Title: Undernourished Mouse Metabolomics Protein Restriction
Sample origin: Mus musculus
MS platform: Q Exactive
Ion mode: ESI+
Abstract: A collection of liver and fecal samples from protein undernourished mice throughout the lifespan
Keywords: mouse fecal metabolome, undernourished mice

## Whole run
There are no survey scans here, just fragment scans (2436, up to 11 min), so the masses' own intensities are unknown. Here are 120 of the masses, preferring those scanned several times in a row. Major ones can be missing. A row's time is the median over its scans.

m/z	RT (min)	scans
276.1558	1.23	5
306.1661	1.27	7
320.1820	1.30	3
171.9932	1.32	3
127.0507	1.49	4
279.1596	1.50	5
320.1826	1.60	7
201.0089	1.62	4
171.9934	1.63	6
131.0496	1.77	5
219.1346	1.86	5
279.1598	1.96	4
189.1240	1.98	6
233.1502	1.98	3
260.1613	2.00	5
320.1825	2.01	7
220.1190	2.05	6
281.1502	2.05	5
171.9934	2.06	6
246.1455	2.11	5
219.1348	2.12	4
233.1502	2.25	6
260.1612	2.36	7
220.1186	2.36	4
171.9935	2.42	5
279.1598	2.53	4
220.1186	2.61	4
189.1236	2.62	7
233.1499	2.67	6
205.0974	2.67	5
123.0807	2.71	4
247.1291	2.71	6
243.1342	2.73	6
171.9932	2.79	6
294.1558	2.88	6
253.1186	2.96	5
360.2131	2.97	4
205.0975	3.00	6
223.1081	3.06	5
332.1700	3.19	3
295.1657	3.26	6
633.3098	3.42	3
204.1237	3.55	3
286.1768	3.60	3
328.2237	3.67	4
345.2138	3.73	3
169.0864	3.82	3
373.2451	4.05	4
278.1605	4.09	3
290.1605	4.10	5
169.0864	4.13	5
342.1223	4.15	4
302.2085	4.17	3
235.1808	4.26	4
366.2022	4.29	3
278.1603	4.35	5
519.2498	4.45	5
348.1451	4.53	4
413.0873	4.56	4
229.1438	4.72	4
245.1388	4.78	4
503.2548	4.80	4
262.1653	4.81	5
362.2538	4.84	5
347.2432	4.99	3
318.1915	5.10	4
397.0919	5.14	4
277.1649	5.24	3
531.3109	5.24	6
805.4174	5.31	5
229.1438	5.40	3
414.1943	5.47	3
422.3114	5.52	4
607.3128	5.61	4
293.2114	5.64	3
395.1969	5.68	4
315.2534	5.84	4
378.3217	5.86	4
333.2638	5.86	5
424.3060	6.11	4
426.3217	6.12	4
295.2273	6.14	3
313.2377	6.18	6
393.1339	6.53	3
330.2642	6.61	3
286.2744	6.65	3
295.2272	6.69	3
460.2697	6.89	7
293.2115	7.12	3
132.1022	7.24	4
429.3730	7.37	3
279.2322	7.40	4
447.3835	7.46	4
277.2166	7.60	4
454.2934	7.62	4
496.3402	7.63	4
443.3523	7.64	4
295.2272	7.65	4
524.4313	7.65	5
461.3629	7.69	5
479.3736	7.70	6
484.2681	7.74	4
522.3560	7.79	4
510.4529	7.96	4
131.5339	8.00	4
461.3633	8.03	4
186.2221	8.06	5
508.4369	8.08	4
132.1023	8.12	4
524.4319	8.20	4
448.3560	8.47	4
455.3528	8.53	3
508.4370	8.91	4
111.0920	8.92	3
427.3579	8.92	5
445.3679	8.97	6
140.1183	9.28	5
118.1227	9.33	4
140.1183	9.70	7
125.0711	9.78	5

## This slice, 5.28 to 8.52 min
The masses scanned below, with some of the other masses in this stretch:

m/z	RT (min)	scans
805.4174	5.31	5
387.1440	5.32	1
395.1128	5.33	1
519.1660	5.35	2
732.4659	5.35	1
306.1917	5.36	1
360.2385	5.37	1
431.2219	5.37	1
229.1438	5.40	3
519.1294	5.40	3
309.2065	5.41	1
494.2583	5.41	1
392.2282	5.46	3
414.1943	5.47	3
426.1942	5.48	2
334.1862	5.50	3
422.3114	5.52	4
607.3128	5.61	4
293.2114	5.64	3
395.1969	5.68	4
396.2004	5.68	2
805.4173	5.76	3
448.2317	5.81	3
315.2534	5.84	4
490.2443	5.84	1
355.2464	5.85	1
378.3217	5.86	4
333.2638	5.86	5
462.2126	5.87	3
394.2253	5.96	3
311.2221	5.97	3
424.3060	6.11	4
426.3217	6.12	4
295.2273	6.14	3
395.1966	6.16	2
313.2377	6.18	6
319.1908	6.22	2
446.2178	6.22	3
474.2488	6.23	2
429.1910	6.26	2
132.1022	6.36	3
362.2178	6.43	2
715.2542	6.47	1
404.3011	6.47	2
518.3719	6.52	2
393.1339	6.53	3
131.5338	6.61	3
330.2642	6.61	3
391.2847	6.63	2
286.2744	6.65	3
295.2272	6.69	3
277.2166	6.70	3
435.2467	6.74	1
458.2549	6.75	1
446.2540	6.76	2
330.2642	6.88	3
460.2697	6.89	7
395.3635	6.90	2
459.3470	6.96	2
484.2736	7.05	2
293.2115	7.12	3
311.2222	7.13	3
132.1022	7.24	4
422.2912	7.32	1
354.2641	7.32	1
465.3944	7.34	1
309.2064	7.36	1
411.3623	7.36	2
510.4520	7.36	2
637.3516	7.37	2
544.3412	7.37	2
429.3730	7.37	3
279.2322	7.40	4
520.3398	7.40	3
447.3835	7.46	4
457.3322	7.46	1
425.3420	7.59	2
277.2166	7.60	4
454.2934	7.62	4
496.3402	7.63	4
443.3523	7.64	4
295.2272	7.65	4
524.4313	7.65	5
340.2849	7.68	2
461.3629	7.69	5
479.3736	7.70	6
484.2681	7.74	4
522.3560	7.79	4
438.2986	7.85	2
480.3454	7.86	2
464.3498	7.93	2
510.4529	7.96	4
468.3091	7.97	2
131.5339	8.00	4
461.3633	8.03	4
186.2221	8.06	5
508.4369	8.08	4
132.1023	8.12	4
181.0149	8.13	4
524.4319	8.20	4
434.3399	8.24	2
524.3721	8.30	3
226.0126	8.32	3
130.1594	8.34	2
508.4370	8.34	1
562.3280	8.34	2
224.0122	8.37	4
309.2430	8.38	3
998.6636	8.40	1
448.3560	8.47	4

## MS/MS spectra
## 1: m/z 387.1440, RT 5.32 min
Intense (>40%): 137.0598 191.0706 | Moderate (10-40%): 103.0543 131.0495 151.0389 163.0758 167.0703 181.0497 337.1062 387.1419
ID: Composition C21H23O7+; not identified further.
Annotated peaks: 387.1419: C21H23O7+ precursor; 337.1062: C20H17O5+; 191.0706: C11H11O3+; 181.0497: C9H9O4+; 167.0703: C9H11O3+; 163.0758: C10H11O2+; 151.0389: C8H7O3+; 137.0598: C8H9O2+; 131.0495: C9H7O+; 103.0543: C8H7+

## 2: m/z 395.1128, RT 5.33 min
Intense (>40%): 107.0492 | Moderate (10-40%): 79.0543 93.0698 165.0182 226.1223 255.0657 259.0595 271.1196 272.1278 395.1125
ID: Ion C22H19O7+, likely [M+H]+ of C22H18O7; structure open. Class: Diarylheptanoids.
Structure candidates for C22H18O7 [M+H]+, most likely first: O=C1c2c(O)cc(O)c(Cc3cccc(O)c3)c2OC(c2ccc(O)cc2)C1O (0.28); something else (0.72)
Annotated peaks: 395.1125: C22H19O7+ precursor; 259.0595: C14H11O5+; 255.0657: C15H11O4+; 165.0182: C8H5O4+; 107.0492: C7H7O+; 93.0698: C7H9+; 79.0543: C6H7+

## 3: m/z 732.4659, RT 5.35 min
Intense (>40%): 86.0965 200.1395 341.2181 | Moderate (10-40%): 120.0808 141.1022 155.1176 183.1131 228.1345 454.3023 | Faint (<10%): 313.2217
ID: Ion C37H62N7O8+, likely [M+H]+ of C37H61N7O8; structure open.
Annotated peaks: 454.3023: C22H40N5O5+; 228.1345: C10H18N3O3+; 200.1395: C9H18N3O2+; 183.1131: C9H15N2O2+; 155.1176: C8H15N2O+; 141.1022: C7H13N2O+; 120.0808: C8H10N+; 86.0965: C5H12N+

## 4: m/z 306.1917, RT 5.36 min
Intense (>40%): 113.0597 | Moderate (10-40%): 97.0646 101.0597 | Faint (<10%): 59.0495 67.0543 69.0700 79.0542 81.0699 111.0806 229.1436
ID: Ion C14H28NO6+, likely [M+NH4]+ of C14H24O6; structure open.
Annotated peaks: 229.1436: C12H21O4+; 113.0597: C6H9O2+; 111.0806: C7H11O+; 101.0597: C5H9O2+; 97.0646: C6H9O+; 81.0699: C6H9+; 79.0542: C6H7+; 69.0700: C5H9+; 67.0543: C5H7+; 59.0495: C3H7O+

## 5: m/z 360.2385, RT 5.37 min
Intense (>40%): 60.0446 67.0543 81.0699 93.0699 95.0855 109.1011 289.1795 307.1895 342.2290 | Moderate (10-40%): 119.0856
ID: Ion C18H34NO6+, likely [M+H]+ of C18H33NO6; structure open.
Annotated peaks: 342.2290: C18H32NO5+; 307.1895: C18H27O4+; 289.1795: C18H25O3+; 119.0856: C9H11+; 109.1011: C8H13+; 95.0855: C7H11+; 93.0699: C7H9+; 81.0699: C6H9+; 67.0543: C5H7+; 60.0446: C2H6NO+

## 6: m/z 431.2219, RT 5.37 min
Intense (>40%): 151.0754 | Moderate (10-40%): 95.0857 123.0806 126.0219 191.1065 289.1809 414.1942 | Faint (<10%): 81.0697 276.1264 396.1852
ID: Ion C20H35N2O6S+, likely [M+NH4]+ of C20H31NO6S; structure open.
Structure candidates for C20H31NO6S [M+NH4]+, most likely first: Cc1c(O)cc2c(c1C)OC(C)(CCCC(C)C(=O)NCCS(=O)(=O)O)CC2 (in silico) (0.13); something else (0.87)
Annotated peaks: 414.1942: C20H32NO6S+; 396.1852: C20H30NO5S+; 289.1809: C18H25O3+; 276.1264: C12H22NO4S+; 191.1065: C12H15O2+; 151.0754: C9H11O2+; 126.0219: C2H8NO3S+; 123.0806: C8H11O+; 95.0857: C7H11+; 81.0697: C6H9+

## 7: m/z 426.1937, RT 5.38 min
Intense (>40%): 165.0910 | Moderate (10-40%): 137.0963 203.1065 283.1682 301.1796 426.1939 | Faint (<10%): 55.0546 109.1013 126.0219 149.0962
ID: Composition C21H32NO6S+; not identified further.
Annotated peaks: 426.1939: C21H32NO6S+ precursor; 301.1796: C19H25O3+; 283.1682: C19H23O2+; 203.1065: C13H15O2+; 165.0910: C10H13O2+; 149.0962: C10H13O+; 137.0963: C9H13O+; 126.0219: C2H8NO3S+; 109.1013: C8H13+; 55.0546: C4H7+

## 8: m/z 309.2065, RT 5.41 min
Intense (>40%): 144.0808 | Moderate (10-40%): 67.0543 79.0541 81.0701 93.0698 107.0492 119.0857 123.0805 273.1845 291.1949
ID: Composition C18H29O4+; not identified further.
Annotated peaks: 291.1949: C18H27O3+; 273.1845: C18H25O2+; 123.0805: C8H11O+; 119.0857: C9H11+; 107.0492: C7H7O+; 93.0698: C7H9+; 81.0701: C6H9+; 79.0541: C6H7+; 67.0543: C5H7+

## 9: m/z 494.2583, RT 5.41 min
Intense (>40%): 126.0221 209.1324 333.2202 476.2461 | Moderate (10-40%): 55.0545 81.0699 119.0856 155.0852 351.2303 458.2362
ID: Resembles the [M+H-H2O]+ spectrum of taurohyocholic acid (CC(CCC(=O)NCCS(=O)(=O)O)C1CCC2C3C(O)C(O)C4CC(O)CCC4(C)C3CCC12C, m/z 498.2884); the precursor differs by -H4. (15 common, 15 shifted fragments) Ion formula C26H40NO6S+. The link is tentative.
Annotated peaks: 476.2461: C26H38NO5S+; 458.2362: C26H36NO4S+; 333.2202: C24H29O+; 209.1324: C16H17+; 155.0852: C12H11+; 126.0221: C2H8NO3S+; 119.0856: C9H11+; 81.0699: C6H9+; 55.0545: C4H7+

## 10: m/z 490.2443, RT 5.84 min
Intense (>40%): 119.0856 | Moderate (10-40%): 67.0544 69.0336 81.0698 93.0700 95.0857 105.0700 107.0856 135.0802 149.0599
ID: Tentative formulas, best first: C26H36NO8+ 0.85. The first would be C26H32O8 as [M+NH4]+. If C26H36NO8+: fragment formulas: 149.0599 C9H9O2+, 135.0802 C9H11O+, 119.0856 C9H11+, 107.0856 C8H11+, 105.0700 C8H9+, 95.0857 C7H11+, 93.0700 C7H9+, 81.0698 C6H9+, 69.0336 C4H5O+, 67.0544 C5H7+. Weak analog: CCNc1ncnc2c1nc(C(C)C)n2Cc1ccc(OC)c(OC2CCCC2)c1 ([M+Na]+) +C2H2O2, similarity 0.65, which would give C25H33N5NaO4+.

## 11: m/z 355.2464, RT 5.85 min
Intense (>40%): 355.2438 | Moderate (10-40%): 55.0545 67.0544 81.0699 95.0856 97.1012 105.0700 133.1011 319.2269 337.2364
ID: Tentative composition C18H36NaO5+. A better scan would help confirm this.
Annotated peaks: 355.2438: C18H36NaO5+ precursor; 337.2364: C18H34NaO4+; 133.1011: C10H13+; 105.0700: C8H9+; 97.1012: C7H13+; 95.0856: C7H11+; 81.0699: C6H9+; 67.0544: C5H7+; 55.0545: C4H7+

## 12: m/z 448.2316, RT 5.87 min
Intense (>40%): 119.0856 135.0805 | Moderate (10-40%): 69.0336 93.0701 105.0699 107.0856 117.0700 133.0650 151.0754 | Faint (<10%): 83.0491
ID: Tentative composition C24H34NO7+. A better scan would help confirm this.
Annotated peaks: 151.0754: C9H11O2+; 135.0805: C9H11O+; 133.0650: C9H9O+; 119.0856: C9H11+; 117.0700: C9H9+; 107.0856: C8H11+; 105.0699: C8H9+; 93.0701: C7H9+; 83.0491: C5H7O+; 69.0336: C4H5O+

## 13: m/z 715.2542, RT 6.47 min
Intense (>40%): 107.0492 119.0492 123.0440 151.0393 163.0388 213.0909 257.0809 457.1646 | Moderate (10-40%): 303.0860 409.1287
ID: Tentative composition C43H39O10+.
Annotated peaks: 457.1646: C28H25O6+; 409.1287: C23H21O7+; 303.0860: C16H15O6+; 257.0809: C15H13O4+; 213.0909: C14H13O2+; 163.0388: C9H7O3+; 151.0393: C8H7O3+; 123.0440: C7H7O2+; 119.0492: C8H7O+; 107.0492: C7H7O+

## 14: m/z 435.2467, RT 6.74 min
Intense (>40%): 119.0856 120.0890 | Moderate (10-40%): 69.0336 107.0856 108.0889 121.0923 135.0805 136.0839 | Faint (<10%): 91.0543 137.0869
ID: Low-mass fragments fit 135.0805 C9H11O+, 119.0856 C9H11+, 107.0856 C8H11+, 91.0543 C7H7+, 69.0336 C4H5O+.

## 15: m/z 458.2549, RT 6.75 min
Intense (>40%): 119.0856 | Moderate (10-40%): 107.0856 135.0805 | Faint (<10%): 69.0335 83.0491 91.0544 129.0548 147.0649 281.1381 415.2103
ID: Tentative composition C26H36NO6+. Another ion of the same compound would help confirm this.
Annotated peaks: 415.2103: C24H31O6+; 135.0805: C9H11O+; 119.0856: C9H11+; 107.0856: C8H11+; 69.0335: C4H5O+

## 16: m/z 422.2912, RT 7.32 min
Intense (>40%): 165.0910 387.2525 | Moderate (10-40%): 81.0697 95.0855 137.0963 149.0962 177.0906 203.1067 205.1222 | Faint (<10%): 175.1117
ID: Composition C24H40NO5+; not identified further.
Annotated peaks: 387.2525: C24H35O4+; 205.1222: C13H17O2+; 203.1067: C13H15O2+; 177.0906: C11H13O2+; 175.1117: C12H15O+; 165.0910: C10H13O2+; 149.0962: C10H13O+; 137.0963: C9H13O+; 95.0855: C7H11+; 81.0697: C6H9+

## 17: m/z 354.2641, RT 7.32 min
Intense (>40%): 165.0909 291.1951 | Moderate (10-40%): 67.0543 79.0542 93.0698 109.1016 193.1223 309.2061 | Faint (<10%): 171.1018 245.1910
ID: Ion C20H36NO4+, likely [M+NH4]+ of C20H32O4; structure open. Class: Fatty Acyls.
Structure candidates for C20H32O4 [M+NH4]+, most likely first: CCCCCc1ccc(C(=O)CCCCCCCC(=O)OCC)o1 (in silico) (0.18); something else (0.82)
Annotated peaks: 309.2061: C18H29O4+; 291.1951: C18H27O3+; 245.1910: C17H25O+; 193.1223: C12H17O2+; 171.1018: C9H15O3+; 165.0909: C10H13O2+; 109.1016: C8H13+; 93.0698: C7H9+; 79.0542: C6H7+; 67.0543: C5H7+

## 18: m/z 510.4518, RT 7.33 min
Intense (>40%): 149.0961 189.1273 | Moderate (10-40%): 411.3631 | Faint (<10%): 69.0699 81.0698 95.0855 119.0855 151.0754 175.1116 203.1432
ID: Precursor ion composition C31H60NO4+; no structure assigned.
Annotated peaks: 411.3631: C29H47O+; 203.1432: C14H19O+; 189.1273: C13H17O+; 175.1116: C12H15O+; 151.0754: C9H11O2+; 149.0961: C10H13O+; 119.0855: C9H11+; 95.0855: C7H11+; 81.0698: C6H9+; 69.0699: C5H9+

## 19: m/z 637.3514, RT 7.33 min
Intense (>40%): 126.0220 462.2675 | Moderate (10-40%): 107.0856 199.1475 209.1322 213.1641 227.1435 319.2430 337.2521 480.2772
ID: Ion C33H53N2O8S+, likely [M+NH4]+ of C33H49NO8S; structure open. Class: Steroids and steroid derivatives.
Structure candidates for C33H49NO8S [M+NH4]+, most likely first: CC(CCC(=O)NCCS(=O)(=O)O)C1CCC2C3C(O)CC4CC(OC(=O)c5ccccc5)CCC4(C)C3CC(O)C12C (in silico) (0.19); CC(CCC(=O)NCCS(=O)(=O)O)C1CCC2C3C(O)CC4CC(O)CCC4(C)C3CC(OC(=O)c3ccccc3)C12C (in silico) (0.03); something else (0.78)
Annotated peaks: 480.2772: C26H42NO5S+; 462.2675: C26H40NO4S+; 319.2430: C24H31+; 227.1435: C16H19O+; 213.1641: C16H21+; 199.1475: C15H19+; 126.0220: C2H8NO3S+; 107.0856: C8H11+

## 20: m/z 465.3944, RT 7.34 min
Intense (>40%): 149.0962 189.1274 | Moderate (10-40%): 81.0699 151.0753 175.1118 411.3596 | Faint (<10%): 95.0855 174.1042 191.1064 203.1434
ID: Ion C29H53O4+, likely [M+H]+ of C29H52O4; structure open.
Annotated peaks: 203.1434: C14H19O+; 191.1064: C12H15O2+; 189.1274: C13H17O+; 175.1118: C12H15O+; 151.0753: C9H11O2+; 149.0962: C10H13O+; 95.0855: C7H11+; 81.0699: C6H9+

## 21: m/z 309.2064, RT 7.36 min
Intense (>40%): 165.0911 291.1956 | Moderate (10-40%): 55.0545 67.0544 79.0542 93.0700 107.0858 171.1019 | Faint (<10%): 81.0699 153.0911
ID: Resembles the [M+H]+ spectrum of FA 18:4;O (m/z 293.2111); the precursor differs by +O. (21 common, 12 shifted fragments) Formula C18H28O4, [M+H]+. The formula is firmer than the structure.
Annotated peaks: 291.1956: C18H27O3+; 171.1019: C9H15O3+; 165.0911: C10H13O2+; 153.0911: C9H13O2+; 107.0858: C8H11+; 93.0700: C7H9+; 81.0699: C6H9+; 79.0542: C6H7+; 67.0544: C5H7+; 55.0545: C4H7+

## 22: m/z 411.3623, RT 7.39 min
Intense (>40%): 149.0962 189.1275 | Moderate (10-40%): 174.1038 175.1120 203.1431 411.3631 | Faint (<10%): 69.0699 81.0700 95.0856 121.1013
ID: Composition C29H47O+; not identified further.
Annotated peaks: 411.3631: C29H47O+ precursor; 203.1431: C14H19O+; 189.1275: C13H17O+; 175.1120: C12H15O+; 174.1038: C12H14O+•; 149.0962: C10H13O+; 121.1013: C9H13+; 95.0856: C7H11+; 81.0700: C6H9+; 69.0699: C5H9+

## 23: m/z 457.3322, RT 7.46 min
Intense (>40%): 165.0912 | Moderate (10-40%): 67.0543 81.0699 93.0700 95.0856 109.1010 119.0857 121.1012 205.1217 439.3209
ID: Composition C29H45O4+; not identified further. Class: Prenol lipids.
Annotated peaks: 439.3209: C29H43O3+; 205.1217: C13H17O2+; 165.0912: C10H13O2+; 121.1012: C9H13+; 119.0857: C9H11+; 109.1010: C8H13+; 95.0856: C7H11+; 93.0700: C7H9+; 81.0699: C6H9+; 67.0543: C5H7+

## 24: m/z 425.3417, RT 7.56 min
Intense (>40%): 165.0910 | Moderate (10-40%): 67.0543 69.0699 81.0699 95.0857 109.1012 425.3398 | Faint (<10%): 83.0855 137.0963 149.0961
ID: Composition C29H45O2+; not identified further. Class: Prenol lipids.
Annotated peaks: 425.3398: C29H45O2+ precursor; 165.0910: C10H13O2+; 149.0961: C10H13O+; 137.0963: C9H13O+; 109.1012: C8H13+; 95.0857: C7H11+; 83.0855: C6H11+; 81.0699: C6H9+; 69.0699: C5H9+; 67.0543: C5H7+

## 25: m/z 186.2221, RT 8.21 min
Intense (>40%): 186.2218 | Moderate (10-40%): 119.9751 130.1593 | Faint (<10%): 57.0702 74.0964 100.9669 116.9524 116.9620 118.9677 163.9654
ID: Composition C12H28N+; not identified further.

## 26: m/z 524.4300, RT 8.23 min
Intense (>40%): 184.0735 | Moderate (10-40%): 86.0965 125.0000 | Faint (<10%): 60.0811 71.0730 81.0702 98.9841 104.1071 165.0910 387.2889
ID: Low-mass fragments fit 86.0965 C5H12N+, 60.0811 C3H10N+.

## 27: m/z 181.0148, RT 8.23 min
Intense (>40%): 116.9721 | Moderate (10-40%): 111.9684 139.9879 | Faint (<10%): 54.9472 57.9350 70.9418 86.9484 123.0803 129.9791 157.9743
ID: Likely inorganic or metal-containing ion.

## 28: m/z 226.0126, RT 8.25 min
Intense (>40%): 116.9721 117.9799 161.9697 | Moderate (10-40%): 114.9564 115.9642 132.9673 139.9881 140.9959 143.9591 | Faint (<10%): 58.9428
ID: Likely inorganic or metal-containing ion.

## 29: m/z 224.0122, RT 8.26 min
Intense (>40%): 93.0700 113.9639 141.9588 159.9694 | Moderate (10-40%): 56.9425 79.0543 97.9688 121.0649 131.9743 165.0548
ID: Likely inorganic or metal-containing ion.

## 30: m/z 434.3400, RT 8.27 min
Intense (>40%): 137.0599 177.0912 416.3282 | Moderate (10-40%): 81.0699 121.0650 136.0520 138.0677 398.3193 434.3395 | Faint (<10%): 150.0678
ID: Mass differences fit H2O to 416.3282, 2 H2O to 398.3193. Tentative formulas, best first: C23H49NO4P+ 0.58; C25H44N3O3+ 0.08. The first would be C23H48NO4P as [M+H]+. If C23H49NO4P+: peaks explained: 416.3282 C23H47NO3P+, 121.0650 C8H9O+, 81.0699 C6H9+.

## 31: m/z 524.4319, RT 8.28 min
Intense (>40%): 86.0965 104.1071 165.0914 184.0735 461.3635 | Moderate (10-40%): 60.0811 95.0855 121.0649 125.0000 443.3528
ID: Low-mass fragments fit 165.0914 C10H13O2+, 121.0649 C8H9O+, 104.1071 C5H14NO+, 95.0855 C7H11+, 86.0965 C5H12N+, 60.0811 C3H10N+.

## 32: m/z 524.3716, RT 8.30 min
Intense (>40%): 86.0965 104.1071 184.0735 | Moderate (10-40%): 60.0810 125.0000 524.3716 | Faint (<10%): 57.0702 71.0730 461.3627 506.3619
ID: [M+H]+ of LPC 18:0, C26H54NO7P (rule-based lipid annotation).
Annotated peaks: 524.3716: C26H55NO7P+ precursor; 506.3619: C26H53NO6P+; 184.0735: C5H15NO4P+; 125.0000: C2H6O4P+; 104.1071: C5H14NO+; 86.0965: C5H12N+; 60.0810: C3H10N+

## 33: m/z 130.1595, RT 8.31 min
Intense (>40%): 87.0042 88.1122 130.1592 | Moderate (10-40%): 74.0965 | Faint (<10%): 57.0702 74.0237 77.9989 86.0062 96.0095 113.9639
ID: Composition C8H20N+; not identified further. Class: Organonitrogen compounds.
Annotated peaks: 130.1592: C8H20N+ precursor; 88.1122: C5H14N+; 74.0965: C4H12N+; 57.0702: C4H9+

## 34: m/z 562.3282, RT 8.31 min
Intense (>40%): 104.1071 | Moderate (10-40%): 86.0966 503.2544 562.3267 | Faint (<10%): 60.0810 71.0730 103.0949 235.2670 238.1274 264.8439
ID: Comes out with scan 32, and together they fit one molecule, C26H54NO7P, as [M+H]+ there and [M+K]+ here. Tentatively the lipid LPC 18:0 (C26H54NO7P, [M+K]+).
Annotated peaks: 562.3267: C26H54KNO7P+ precursor; 503.2544: C23H45KO7P+; 104.1071: C5H14NO+; 86.0966: C5H12N+; 60.0810: C3H10N+

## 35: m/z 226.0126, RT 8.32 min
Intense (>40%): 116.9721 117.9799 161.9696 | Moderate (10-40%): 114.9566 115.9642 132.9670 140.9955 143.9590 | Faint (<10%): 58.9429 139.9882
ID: Likely inorganic or metal-containing ion.

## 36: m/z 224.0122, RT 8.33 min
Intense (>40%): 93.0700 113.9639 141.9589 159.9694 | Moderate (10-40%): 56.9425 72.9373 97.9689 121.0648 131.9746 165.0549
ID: Likely inorganic or metal-containing ion.

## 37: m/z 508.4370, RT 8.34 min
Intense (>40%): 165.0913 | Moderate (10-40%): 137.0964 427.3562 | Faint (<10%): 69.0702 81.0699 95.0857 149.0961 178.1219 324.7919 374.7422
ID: Ion C31H58NO4+, likely [M+NH4]+ of C31H54O4; structure open. Class: Prenol lipids.
Annotated peaks: 427.3562: C29H47O2+; 178.1219: C11H16NO+; 165.0913: C10H13O2+; 149.0961: C10H13O+; 137.0964: C9H13O+; 95.0857: C7H11+; 81.0699: C6H9+; 69.0702: C5H9+

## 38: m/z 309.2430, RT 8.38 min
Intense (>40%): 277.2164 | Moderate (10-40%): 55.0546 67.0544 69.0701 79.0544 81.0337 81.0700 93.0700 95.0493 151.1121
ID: Tentatively the lipid FA 18:3;O methyl ester (C19H32O3, [M+H]+).
Annotated peaks: 277.2164: C18H29O2+; 151.1121: C10H15O+; 95.0493: C6H7O+; 93.0700: C7H9+; 81.0700: C6H9+; 81.0337: C5H5O+; 79.0544: C6H7+; 69.0701: C5H9+; 67.0544: C5H7+; 55.0546: C4H7+

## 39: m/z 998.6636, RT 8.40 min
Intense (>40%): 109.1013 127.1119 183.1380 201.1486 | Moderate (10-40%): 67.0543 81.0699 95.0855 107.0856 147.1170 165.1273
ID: Low-mass fragments fit 165.1273 C11H17O+, 147.1170 C11H15+, 127.1119 C8H15O+, 109.1013 C8H13+, 107.0856 C8H11+, 95.0855 C7H11+, 81.0699 C6H9+, 67.0543 C5H7+.

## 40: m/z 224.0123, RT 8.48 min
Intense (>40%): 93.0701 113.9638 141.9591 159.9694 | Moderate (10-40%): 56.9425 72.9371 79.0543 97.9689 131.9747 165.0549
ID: Likely inorganic or metal-containing ion.

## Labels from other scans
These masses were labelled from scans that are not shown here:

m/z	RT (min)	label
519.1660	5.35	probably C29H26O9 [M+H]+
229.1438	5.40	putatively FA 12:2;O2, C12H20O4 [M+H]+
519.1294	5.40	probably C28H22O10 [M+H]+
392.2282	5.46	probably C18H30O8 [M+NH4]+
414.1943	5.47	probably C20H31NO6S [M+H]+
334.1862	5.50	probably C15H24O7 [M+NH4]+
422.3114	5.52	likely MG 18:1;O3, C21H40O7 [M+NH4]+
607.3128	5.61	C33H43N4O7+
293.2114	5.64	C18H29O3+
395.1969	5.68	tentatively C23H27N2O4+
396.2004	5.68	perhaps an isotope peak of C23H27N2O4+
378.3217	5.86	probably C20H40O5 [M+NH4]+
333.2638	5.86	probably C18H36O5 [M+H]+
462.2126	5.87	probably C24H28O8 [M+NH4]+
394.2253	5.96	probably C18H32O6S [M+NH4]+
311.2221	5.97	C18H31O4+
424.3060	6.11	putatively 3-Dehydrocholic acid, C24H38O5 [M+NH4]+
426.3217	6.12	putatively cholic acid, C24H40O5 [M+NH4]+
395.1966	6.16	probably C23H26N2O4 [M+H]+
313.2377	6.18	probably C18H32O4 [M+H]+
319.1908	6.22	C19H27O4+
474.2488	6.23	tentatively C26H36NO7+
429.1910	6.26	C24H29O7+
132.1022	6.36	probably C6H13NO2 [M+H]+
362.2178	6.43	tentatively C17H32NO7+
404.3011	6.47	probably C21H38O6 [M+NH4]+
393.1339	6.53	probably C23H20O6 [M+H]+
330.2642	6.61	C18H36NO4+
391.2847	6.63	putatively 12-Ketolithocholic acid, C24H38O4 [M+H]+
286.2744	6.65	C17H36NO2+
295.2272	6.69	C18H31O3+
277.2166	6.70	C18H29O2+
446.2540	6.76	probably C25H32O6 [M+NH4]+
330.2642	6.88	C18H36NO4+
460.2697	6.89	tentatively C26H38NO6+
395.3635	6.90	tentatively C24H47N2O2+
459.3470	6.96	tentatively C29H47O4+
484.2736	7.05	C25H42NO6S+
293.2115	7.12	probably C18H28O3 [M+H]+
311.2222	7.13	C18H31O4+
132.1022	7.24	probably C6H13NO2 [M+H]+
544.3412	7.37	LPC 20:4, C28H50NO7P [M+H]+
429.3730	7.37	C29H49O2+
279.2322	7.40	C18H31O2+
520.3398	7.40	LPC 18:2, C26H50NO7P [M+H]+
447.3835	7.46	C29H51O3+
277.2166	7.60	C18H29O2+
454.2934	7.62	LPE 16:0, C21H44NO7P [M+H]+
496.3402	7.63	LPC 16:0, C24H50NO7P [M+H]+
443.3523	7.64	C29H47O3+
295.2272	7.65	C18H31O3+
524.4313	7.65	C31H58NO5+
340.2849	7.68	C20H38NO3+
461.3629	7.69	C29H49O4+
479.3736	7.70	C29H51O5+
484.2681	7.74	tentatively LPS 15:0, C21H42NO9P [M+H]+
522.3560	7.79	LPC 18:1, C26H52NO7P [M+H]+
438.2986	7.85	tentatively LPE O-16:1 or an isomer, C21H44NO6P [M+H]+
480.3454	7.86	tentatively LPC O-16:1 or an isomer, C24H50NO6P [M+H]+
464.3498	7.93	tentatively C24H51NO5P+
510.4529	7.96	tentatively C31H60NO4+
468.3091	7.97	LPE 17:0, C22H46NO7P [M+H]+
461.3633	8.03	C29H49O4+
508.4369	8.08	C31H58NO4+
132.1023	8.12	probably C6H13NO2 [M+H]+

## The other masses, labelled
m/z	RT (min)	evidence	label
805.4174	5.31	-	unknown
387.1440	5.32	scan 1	C21H23O7+
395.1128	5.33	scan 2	probably C22H18O7 [M+H]+
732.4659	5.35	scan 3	probably C37H61N7O8 [M+H]+
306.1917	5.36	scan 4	probably C14H24O6 [M+NH4]+
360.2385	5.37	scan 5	probably C18H33NO6 [M+H]+
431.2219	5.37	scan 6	probably C20H31NO6S [M+NH4]+
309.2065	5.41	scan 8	C18H29O4+
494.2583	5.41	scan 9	C26H40NO6S+
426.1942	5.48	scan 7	C21H32NO6S+
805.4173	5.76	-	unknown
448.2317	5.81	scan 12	tentatively C24H34NO7+
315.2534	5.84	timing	probably [M+H-H2O]+ of the molecule that gives 333.2638 (C18H36O5)
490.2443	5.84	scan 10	unknown
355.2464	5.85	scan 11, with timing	probably [M+Na]+ of the molecule that gives 333.2638 (C18H36O5)
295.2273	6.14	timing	probably [M+H-H2O]+ of the molecule that gives 313.2377 (C18H32O4)
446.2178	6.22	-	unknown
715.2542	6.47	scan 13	tentatively C43H39O10+
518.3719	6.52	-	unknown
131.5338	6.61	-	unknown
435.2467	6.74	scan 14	unknown
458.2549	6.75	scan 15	tentatively C26H36NO6+
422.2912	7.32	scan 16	C24H40NO5+
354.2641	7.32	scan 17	probably C20H32O4 [M+NH4]+
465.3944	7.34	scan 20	probably C29H52O4 [M+H]+
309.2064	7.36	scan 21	probably C18H28O4 [M+H]+
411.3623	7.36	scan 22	C29H47O+
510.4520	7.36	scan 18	C31H60NO4+
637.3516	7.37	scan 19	probably C33H49NO8S [M+NH4]+
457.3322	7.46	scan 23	C29H45O4+
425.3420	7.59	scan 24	C29H45O2+
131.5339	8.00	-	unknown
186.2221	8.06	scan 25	probably C12H28N+
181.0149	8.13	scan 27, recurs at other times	probably an inorganic or metal-containing ion (perhaps background, or a peak's tail)
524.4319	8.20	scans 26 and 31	unknown
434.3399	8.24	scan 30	unknown
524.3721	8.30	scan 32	LPC 18:0, C26H54NO7P [M+H]+
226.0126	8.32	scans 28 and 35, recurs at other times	probably an inorganic or metal-containing ion (perhaps background, or a peak's tail)
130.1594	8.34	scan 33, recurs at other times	C8H20N+ (perhaps background, or a peak's tail)
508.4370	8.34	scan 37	probably C31H54O4 [M+NH4]+
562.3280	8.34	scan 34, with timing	probably [M+K]+ of the molecule that gives 524.3721 (LPC 18:0)
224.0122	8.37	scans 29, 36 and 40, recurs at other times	probably an inorganic or metal-containing ion (perhaps background, or a peak's tail)
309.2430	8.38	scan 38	tentatively FA 18:3;O methyl ester, C19H32O3 [M+H]+
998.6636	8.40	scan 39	unknown
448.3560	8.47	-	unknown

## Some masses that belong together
- At 5.86 min, 3 masses probably come from one molecule, C18H36O5: 333.2638 [M+H]+, 355.2464 [M+Na]+ and 315.2534 [M+H-H2O]+.
- At 6.18 min, 2 masses probably come from one molecule, C18H32O4: 313.2377 [M+H]+ and 295.2273 [M+H-H2O]+.
- At 8.30 min, 2 masses probably come from one molecule, LPC 18:0 (C26H54NO7P): 524.3721 [M+H]+ and 562.3280 [M+K]+.